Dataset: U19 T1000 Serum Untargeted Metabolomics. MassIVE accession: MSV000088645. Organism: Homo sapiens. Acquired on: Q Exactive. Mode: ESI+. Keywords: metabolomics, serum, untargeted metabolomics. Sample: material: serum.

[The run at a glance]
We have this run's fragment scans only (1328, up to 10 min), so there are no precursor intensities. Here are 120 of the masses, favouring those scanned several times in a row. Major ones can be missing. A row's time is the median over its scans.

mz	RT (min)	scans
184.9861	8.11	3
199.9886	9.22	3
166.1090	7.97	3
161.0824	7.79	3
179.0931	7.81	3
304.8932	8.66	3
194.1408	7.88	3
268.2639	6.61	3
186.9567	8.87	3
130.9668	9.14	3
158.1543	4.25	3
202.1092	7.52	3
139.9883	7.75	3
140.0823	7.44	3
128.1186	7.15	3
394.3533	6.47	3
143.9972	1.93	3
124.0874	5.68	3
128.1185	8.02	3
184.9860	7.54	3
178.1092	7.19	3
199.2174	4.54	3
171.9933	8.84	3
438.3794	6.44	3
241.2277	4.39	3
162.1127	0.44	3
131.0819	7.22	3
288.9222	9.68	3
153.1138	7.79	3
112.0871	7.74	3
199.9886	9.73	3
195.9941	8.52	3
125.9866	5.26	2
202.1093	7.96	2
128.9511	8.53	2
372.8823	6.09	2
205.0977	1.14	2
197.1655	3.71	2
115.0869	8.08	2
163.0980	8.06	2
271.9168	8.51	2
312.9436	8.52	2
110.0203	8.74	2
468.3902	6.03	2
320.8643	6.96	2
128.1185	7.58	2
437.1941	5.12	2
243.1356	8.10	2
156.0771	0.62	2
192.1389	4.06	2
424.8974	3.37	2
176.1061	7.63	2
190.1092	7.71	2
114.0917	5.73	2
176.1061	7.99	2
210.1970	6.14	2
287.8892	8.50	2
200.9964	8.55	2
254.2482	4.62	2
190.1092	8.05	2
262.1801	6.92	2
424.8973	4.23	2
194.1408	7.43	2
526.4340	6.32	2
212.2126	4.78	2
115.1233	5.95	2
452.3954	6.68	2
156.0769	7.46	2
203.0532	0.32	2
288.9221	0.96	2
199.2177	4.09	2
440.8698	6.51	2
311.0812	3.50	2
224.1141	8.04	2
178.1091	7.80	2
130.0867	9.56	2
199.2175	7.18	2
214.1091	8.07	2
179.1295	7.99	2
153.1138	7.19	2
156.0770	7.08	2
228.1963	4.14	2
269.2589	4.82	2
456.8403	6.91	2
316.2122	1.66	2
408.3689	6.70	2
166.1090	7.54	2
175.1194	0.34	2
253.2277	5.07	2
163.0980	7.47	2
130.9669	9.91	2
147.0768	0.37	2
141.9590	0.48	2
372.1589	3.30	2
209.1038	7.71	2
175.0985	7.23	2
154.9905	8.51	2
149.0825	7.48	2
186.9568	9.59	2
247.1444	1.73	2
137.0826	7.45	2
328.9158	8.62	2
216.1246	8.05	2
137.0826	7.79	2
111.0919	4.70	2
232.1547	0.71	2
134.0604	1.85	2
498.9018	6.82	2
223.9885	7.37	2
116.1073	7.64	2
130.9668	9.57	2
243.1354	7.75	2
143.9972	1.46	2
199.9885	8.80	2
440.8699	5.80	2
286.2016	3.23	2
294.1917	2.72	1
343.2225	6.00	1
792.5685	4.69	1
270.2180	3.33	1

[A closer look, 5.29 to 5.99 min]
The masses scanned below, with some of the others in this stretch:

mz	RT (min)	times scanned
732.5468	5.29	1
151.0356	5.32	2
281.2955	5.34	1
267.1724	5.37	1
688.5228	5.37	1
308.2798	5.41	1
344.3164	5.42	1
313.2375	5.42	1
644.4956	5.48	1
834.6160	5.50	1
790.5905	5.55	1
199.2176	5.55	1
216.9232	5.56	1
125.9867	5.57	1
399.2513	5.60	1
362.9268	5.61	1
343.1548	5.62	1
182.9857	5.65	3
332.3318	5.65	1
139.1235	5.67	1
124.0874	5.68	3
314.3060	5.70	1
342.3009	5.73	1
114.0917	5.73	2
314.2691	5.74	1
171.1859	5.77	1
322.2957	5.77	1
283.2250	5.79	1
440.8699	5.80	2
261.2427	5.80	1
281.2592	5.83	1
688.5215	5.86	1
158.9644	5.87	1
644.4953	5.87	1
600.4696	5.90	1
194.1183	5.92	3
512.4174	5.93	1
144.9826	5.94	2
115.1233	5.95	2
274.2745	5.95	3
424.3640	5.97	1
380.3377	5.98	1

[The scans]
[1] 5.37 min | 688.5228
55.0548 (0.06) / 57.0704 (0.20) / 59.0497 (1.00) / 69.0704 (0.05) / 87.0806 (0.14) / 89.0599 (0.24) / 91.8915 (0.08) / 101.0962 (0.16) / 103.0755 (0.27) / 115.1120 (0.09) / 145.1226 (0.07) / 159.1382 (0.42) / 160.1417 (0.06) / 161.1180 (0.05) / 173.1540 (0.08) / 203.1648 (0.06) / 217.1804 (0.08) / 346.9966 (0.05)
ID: Likely formula C34H70O12 ([M+NH4]+, ion C34H74NO12+). Class: Organooxygen compounds.
Fragment ions: m/z 217.1804 C12H25O3+; m/z 203.1648 C11H23O3+; m/z 173.1540 C10H21O2+; m/z 161.1180 C8H17O3+; m/z 159.1382 C9H19O2+; m/z 145.1226 C8H17O2+; m/z 115.1120 C7H15O+; m/z 103.0755 C5H11O2+; m/z 101.0962 C6H13O+; m/z 89.0599 C4H9O2+; m/z 87.0806 C5H11O+; m/z 69.0704 C5H9+; m/z 59.0497 C3H7O+; m/z 57.0704 C4H9+; m/z 55.0548 C4H7+

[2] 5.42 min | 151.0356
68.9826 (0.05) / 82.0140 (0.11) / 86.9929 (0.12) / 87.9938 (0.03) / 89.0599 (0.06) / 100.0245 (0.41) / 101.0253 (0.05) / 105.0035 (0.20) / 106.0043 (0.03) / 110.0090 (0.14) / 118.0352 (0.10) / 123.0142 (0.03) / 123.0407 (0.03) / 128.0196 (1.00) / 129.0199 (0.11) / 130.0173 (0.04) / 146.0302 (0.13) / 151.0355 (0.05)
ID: Reads as magnesium adduct ion (MgC5H7N2O2+).

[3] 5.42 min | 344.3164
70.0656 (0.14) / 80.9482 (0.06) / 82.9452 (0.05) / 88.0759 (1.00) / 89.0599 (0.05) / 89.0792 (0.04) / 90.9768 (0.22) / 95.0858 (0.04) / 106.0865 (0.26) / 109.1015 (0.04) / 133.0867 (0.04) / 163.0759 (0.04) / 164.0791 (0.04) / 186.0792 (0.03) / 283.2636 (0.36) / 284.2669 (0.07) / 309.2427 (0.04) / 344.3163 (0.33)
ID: [M+H]+ of C20H41NO3; a weak lead is N,N-bis(2-hydroxyethyl)hexadecanamide, CCCCCCCCCCCCCCCC(=O)N(CCO)CCO or something close to it. Class: Fatty Acyls.
Fragment ions: m/z 344.3163 precursor; m/z 283.2636 C18H35O2+ loss of C2H7NO; m/z 106.0865 C4H12NO2+; m/z 88.0759 C4H10NO+; m/z 70.0656 C4H8N+

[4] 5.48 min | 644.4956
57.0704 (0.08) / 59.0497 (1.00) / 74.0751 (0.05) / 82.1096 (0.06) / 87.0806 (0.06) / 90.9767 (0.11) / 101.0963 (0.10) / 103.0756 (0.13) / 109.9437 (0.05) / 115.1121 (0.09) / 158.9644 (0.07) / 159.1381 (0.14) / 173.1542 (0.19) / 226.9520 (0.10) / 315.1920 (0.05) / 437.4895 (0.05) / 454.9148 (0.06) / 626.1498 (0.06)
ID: Likely formula C32H66O11 ([M+NH4]+, ion C32H70NO11+). Class: Organooxygen compounds.
Fragment ions: m/z 173.1542 C10H21O2+; m/z 159.1381 C9H19O2+; m/z 115.1121 C7H15O+; m/z 103.0756 C5H11O2+; m/z 101.0963 C6H13O+; m/z 87.0806 C5H11O+; m/z 59.0497 C3H7O+; m/z 57.0704 C4H9+

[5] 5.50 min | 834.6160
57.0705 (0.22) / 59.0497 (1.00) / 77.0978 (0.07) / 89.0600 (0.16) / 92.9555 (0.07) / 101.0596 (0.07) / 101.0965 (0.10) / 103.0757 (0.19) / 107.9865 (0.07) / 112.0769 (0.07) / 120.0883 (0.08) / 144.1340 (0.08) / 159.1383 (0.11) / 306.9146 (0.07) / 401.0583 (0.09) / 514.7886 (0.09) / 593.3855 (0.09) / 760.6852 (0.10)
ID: Likely formula C41H84O15 ([M+NH4]+, ion C41H88NO15+). A better scan would help confirm this.
Fragment ions: m/z 159.1383 C9H19O2+; m/z 103.0757 C5H11O2+; m/z 101.0965 C6H13O+; m/z 101.0596 C5H9O2+; m/z 89.0600 C4H9O2+; m/z 59.0497 C3H7O+; m/z 57.0705 C4H9+

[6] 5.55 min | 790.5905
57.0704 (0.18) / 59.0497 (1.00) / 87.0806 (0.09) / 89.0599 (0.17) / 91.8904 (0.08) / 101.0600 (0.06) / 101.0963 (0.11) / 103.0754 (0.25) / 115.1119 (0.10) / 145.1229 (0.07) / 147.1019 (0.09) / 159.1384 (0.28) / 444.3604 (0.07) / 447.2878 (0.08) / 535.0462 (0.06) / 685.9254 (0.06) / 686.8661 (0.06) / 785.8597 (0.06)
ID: Likely formula C39H80O14 ([M+NH4]+, ion C39H84NO14+). Class: Organooxygen compounds. A better scan would help confirm this.
Fragment ions: m/z 159.1384 C9H19O2+; m/z 147.1019 C7H15O3+; m/z 145.1229 C8H17O2+; m/z 115.1119 C7H15O+; m/z 103.0754 C5H11O2+; m/z 101.0963 C6H13O+; m/z 101.0600 C5H9O2+; m/z 89.0599 C4H9O2+; m/z 87.0806 C5H11O+; m/z 59.0497 C3H7O+; m/z 57.0704 C4H9+

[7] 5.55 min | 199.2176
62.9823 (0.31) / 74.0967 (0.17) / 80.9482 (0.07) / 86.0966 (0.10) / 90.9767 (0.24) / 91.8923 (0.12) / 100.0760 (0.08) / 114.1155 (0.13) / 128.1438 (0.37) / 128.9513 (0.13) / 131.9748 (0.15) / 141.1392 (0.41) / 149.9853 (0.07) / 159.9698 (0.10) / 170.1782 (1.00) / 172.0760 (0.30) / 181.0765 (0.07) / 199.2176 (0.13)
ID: Formula candidates: C12H27N2+, score 0.21. Small ions: 141.1392 C8H17N2+, 128.1438 C8H18N+, 86.0966 C5H12N+, 74.0967 C4H12N+.

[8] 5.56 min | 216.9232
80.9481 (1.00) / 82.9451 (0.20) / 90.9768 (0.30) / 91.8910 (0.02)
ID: Reads as salt cluster ion (C2O2ClF3Na3+).

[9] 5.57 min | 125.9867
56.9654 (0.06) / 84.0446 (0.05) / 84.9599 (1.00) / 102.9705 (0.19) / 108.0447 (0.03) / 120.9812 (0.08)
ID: Reads as calcium adduct ion (CaC3H4NO2+).

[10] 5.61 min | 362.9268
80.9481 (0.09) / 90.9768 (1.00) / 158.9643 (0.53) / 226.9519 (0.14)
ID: Likely salt cluster ion.

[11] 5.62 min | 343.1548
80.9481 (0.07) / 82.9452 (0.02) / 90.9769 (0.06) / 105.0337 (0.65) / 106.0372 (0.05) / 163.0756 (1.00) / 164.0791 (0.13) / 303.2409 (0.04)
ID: Likely Di(propylene glycol) dibenzoate, CC(COCC(C)OC(=O)c1ccccc1)OC(=O)c1ccccc1 or a close isomer (C20H22O5, [M+H]+). Class: Benzene and substituted derivatives. A better scan would help confirm this.
Fragment ions: m/z 163.0756 C10H11O2+; m/z 105.0337 C7H5O+
Candidates for C20H22O5 [M+H]+, with the chance of each: Di(propylene glycol) dibenzoate, CC(COCC(C)OC(=O)c1ccccc1)OC(=O)c1ccccc1 26%; 2-(2-benzoyloxypropoxy)propyl benzoate, CC(COC(=O)c1ccccc1)OCC(C)OC(=O)c1ccccc1 17%; 3-(3-benzoyloxypropoxy)propyl benzoate, O=C(OCCCOCCCOC(=O)c1ccccc1)c1ccccc1 6%; 2-(1-benzoyloxypropan-2-yloxy)propyl benzoate, CC(COC(=O)c1ccccc1)OC(C)COC(=O)c1ccccc1 3%; something else 48%

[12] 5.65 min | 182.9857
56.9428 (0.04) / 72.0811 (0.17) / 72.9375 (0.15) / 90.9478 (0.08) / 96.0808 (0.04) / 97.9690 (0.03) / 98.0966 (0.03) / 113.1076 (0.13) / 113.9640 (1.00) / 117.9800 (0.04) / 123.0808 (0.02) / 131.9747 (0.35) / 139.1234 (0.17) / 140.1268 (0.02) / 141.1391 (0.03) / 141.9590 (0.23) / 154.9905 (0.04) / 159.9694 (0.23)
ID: Likely inorganic or metal-containing ion.

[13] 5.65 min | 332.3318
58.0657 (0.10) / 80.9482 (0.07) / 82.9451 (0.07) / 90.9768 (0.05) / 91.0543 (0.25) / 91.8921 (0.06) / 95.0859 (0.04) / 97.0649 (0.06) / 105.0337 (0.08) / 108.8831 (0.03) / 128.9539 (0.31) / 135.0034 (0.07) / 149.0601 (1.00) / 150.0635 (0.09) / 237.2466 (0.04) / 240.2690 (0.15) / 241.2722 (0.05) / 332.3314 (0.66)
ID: Ion formula C23H42N+; adduct and structure open. Some main peaks are unassigned, so the spectrum may be mixed.

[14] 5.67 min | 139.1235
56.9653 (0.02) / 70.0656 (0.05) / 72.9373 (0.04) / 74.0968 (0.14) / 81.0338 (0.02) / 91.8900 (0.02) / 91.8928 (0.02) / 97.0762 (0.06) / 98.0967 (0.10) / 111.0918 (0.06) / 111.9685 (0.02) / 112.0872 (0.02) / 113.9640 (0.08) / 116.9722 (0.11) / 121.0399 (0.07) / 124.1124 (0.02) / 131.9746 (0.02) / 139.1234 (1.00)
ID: Tentative composition C8H15N2+. The call may need more than this one scan.

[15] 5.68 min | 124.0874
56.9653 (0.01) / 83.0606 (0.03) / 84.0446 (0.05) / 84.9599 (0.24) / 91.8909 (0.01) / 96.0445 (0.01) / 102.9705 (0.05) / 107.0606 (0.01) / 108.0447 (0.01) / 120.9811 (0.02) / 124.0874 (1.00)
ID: Tentative composition C6H10N3+. Possibly formed in the source.

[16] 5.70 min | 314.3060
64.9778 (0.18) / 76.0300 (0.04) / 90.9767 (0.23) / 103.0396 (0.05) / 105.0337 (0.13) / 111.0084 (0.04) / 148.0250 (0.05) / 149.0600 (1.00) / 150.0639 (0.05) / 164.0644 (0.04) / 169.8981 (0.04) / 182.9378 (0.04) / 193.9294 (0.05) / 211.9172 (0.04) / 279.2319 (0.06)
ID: Tentative composition C19H40NO2+. The call may need more than this one scan.

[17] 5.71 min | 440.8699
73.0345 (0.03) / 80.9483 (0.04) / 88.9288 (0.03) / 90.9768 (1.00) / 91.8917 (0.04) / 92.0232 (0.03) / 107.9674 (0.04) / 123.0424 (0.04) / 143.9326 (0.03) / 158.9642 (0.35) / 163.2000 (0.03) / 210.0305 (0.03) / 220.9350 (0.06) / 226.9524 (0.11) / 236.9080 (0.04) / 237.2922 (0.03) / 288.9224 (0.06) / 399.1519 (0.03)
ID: Likely inorganic or metal-containing ion.

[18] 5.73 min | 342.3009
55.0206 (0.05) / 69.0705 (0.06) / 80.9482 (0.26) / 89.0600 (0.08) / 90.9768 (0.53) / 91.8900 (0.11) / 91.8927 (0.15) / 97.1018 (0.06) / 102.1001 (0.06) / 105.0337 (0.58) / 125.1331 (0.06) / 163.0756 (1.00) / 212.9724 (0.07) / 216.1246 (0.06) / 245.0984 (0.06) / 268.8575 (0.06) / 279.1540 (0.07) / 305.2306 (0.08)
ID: Ion formula C20H40NO3+; adduct and structure open. A better scan would help confirm this.

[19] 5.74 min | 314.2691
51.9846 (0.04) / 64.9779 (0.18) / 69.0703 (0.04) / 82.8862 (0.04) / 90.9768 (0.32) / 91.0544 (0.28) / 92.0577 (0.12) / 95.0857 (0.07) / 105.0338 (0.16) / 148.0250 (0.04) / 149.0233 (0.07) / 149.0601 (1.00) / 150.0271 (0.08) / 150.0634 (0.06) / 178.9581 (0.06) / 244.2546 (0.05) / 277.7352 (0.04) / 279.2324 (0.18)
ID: Ion formula C18H36NO3+; adduct and structure open.

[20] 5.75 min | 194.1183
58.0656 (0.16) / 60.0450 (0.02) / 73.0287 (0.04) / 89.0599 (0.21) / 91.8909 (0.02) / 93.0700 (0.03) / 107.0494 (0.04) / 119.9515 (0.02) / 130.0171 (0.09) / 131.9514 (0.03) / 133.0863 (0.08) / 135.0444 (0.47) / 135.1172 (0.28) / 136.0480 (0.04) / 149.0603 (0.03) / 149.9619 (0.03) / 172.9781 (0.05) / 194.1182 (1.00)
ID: Tentative composition C11H16NO2+.
Fragment ions: m/z 194.1182 precursor; m/z 149.0603 C9H9O2+ loss of C2H7N; m/z 135.1172 C10H15+ loss of CHNO2; m/z 135.0444 C8H7O2+ loss of C3H9N; m/z 107.0494 C7H7O+ loss of C4H9NO; m/z 93.0700 C7H9+; m/z 73.0287 C3H5O2+; m/z 60.0450 C2H6NO+; m/z 58.0656 C3H8N+

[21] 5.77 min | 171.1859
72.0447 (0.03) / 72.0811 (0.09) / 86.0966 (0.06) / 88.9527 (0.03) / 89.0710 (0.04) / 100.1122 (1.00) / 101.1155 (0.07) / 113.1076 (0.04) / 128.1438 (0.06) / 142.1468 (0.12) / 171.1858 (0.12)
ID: Likely formula C10H22N2 ([M+H]+, ion C10H23N2+).
Fragment ions: m/z 171.1858 precursor; m/z 128.1438 C8H18N+ loss of C2H5N; m/z 100.1122 C6H14N+ loss of C4H9N; m/z 86.0966 C5H12N+ loss of C5H11N; m/z 72.0811 C4H10N+ loss of C6H13N
Candidates for C10H22N2 [M+H]+, with the chance of each: N,N,N',N'-tetraethylethene-1,2-diamine, CCN(C=CN(CC)CC)CC 17%; something else 83%

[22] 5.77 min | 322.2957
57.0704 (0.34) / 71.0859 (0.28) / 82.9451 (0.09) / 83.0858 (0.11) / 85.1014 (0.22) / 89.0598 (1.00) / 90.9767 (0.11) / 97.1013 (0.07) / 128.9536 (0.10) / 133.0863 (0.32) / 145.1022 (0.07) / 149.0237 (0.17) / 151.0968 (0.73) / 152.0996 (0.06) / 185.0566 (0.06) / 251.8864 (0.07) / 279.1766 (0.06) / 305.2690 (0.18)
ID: [M+NH4]+ of C17H36O4; a weak lead is 2-[2-(2-undecoxyethoxy)ethoxy]ethanol, CCCCCCCCCCCOCCOCCOCCO or something close to it. Class: Organooxygen compounds.
Fragment ions: m/z 305.2690 C17H37O4+ loss of NH3; m/z 151.0968 C6H15O4+; m/z 97.1013 C7H13+; m/z 85.1014 C6H13+; m/z 83.0858 C6H11+; m/z 71.0859 C5H11+; m/z 57.0704 C4H9+

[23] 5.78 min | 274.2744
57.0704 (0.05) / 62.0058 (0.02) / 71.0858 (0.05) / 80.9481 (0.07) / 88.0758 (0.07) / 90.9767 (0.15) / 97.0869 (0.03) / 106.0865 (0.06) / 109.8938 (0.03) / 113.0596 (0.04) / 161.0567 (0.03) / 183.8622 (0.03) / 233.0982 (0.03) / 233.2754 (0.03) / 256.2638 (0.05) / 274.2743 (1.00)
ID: Ion formula C16H36NO2+; adduct and structure open.

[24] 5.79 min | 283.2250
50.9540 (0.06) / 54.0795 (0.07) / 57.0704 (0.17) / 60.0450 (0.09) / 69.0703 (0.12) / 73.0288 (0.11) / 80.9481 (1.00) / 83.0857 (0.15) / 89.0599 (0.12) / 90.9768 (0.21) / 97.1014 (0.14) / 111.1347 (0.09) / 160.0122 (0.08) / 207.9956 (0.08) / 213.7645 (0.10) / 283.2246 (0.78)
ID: Likely inorganic or metal-containing ion. A better scan would help confirm this.

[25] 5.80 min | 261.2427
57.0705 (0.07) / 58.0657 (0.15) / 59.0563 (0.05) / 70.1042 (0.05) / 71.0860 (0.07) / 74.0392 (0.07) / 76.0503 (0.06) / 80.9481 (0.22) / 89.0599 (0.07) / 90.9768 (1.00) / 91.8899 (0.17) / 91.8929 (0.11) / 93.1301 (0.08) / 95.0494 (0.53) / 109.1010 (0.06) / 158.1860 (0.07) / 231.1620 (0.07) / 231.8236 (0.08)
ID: Tentative composition C15H33O3+. A better scan would help confirm this. Some main peaks are unassigned, so the spectrum may be mixed.

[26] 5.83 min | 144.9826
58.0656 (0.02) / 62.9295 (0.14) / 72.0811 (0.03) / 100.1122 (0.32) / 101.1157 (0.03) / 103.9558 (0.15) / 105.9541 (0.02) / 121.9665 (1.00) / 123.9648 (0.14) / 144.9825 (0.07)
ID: Likely inorganic or metal-containing ion.

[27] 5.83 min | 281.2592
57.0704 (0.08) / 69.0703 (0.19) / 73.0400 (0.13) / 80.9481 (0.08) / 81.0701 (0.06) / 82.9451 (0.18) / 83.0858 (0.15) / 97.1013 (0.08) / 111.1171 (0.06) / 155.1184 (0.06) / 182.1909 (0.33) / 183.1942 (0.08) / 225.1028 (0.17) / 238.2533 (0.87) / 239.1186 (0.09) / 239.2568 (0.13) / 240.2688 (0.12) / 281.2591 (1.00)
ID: Likely formula C17H32N2O ([M+H]+, ion C17H33N2O+).
Fragment ions: m/z 281.2591 precursor; m/z 238.2533 C16H32N+ loss of HNCO; m/z 182.1909 C12H24N+ loss of C5H9NO; m/z 155.1184 C8H15N2O+; m/z 111.1171 C8H15+; m/z 97.1013 C7H13+; m/z 83.0858 C6H11+; m/z 81.0701 C6H9+; m/z 73.0400 C2H5N2O+; m/z 69.0703 C5H9+; m/z 57.0704 C4H9+

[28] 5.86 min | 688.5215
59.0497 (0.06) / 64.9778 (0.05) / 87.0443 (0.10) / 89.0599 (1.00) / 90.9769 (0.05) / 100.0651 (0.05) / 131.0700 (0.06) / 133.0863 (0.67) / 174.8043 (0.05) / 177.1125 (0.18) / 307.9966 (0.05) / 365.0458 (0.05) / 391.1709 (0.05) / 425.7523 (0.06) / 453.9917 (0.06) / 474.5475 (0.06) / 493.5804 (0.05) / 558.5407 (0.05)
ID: [M+NH4]+ of C34H70O12; a weak lead is CCCCCCCCCCCCOCCOCCOCCOCCOCCOCCOCCOCCOCCOCCOCCO or something close to it. Class: Organooxygen compounds.
Fragment ions: m/z 177.1125 C8H17O4+; m/z 133.0863 C6H13O3+; m/z 131.0700 C6H11O3+; m/z 89.0599 C4H9O2+; m/z 87.0443 C4H7O2+; m/z 59.0497 C3H7O+

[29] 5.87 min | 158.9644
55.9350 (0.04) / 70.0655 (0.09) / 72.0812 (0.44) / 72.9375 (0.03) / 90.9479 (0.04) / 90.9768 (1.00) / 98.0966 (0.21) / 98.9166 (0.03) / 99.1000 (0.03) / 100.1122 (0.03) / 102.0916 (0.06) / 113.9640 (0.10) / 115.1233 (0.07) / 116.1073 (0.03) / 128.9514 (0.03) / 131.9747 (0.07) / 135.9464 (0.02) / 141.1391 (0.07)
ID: Likely salt cluster ion. A better scan would help confirm this.

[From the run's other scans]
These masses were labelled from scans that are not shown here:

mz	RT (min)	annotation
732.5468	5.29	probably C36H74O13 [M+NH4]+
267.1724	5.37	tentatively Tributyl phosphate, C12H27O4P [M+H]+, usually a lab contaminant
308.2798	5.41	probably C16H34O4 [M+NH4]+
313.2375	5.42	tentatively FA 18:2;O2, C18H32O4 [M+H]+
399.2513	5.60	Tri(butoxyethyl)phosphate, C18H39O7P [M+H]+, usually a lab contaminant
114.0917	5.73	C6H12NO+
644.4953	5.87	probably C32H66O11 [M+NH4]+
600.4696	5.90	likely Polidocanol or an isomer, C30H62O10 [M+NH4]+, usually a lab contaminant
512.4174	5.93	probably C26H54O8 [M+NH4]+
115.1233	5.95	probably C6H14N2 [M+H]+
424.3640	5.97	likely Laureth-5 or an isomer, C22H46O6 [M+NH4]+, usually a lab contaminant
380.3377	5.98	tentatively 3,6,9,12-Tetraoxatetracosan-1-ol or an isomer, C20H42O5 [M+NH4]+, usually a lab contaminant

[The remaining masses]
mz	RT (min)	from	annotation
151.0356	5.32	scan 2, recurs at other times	probably a magnesium adduct ion (perhaps background, or a peak's tail)
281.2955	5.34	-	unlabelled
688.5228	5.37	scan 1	probably C34H70O12 [M+NH4]+
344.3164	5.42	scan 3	tentatively N,N-bis(2-hydroxyethyl)hexadecanamide or an isomer, C20H41NO3 [M+H]+, usually a lab contaminant
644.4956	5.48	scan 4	probably C32H66O11 [M+NH4]+
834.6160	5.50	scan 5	probably C41H84O15 [M+NH4]+
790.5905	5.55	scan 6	probably C39H80O14 [M+NH4]+
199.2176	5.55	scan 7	unlabelled
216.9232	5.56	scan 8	probably a salt cluster ion
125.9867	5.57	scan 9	probably a calcium adduct ion
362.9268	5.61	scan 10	probably a salt cluster ion
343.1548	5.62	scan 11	likely Di(propylene glycol) dibenzoate or an isomer, C20H22O5 [M+H]+, usually a lab contaminant
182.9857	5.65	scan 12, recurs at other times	probably an inorganic or metal-containing ion (perhaps background, or a peak's tail)
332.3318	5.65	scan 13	probably C23H42N+ (the spectrum may be mixed)
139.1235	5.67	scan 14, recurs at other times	tentatively C8H15N2+ (perhaps background, or a peak's tail)
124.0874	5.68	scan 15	tentatively C6H10N3+
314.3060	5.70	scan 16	tentatively C19H40NO2+
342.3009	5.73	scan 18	probably C20H40NO3+
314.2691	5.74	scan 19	probably C18H36NO3+
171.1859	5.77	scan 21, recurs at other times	probably C10H22N2 [M+H]+ (perhaps background, or a peak's tail)
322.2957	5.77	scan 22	tentatively 2-[2-(2-undecoxyethoxy)ethoxy]ethanol or an isomer, C17H36O4 [M+NH4]+, usually a lab contaminant
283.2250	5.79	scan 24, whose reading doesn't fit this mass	unlabelled
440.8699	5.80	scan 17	probably an inorganic or metal-containing ion
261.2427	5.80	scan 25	tentatively C15H33O3+ (the spectrum may be mixed)
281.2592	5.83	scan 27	probably C17H32N2O [M+H]+
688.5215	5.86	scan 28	tentatively CCCCCCCCCCCCOCCOCCOCCOCCOCCOCCOCCOCCOCCOCCOCCO or an isomer, C34H70O12 [M+NH4]+, usually a lab contaminant
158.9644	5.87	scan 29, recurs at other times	probably a salt cluster ion (perhaps background, or a peak's tail)
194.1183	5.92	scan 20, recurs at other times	tentatively C11H16NO2+ (perhaps background, or a peak's tail)
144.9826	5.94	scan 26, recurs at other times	probably an inorganic or metal-containing ion (perhaps background, or a peak's tail)
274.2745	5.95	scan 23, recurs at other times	probably C16H36NO2+ (perhaps background, or a peak's tail)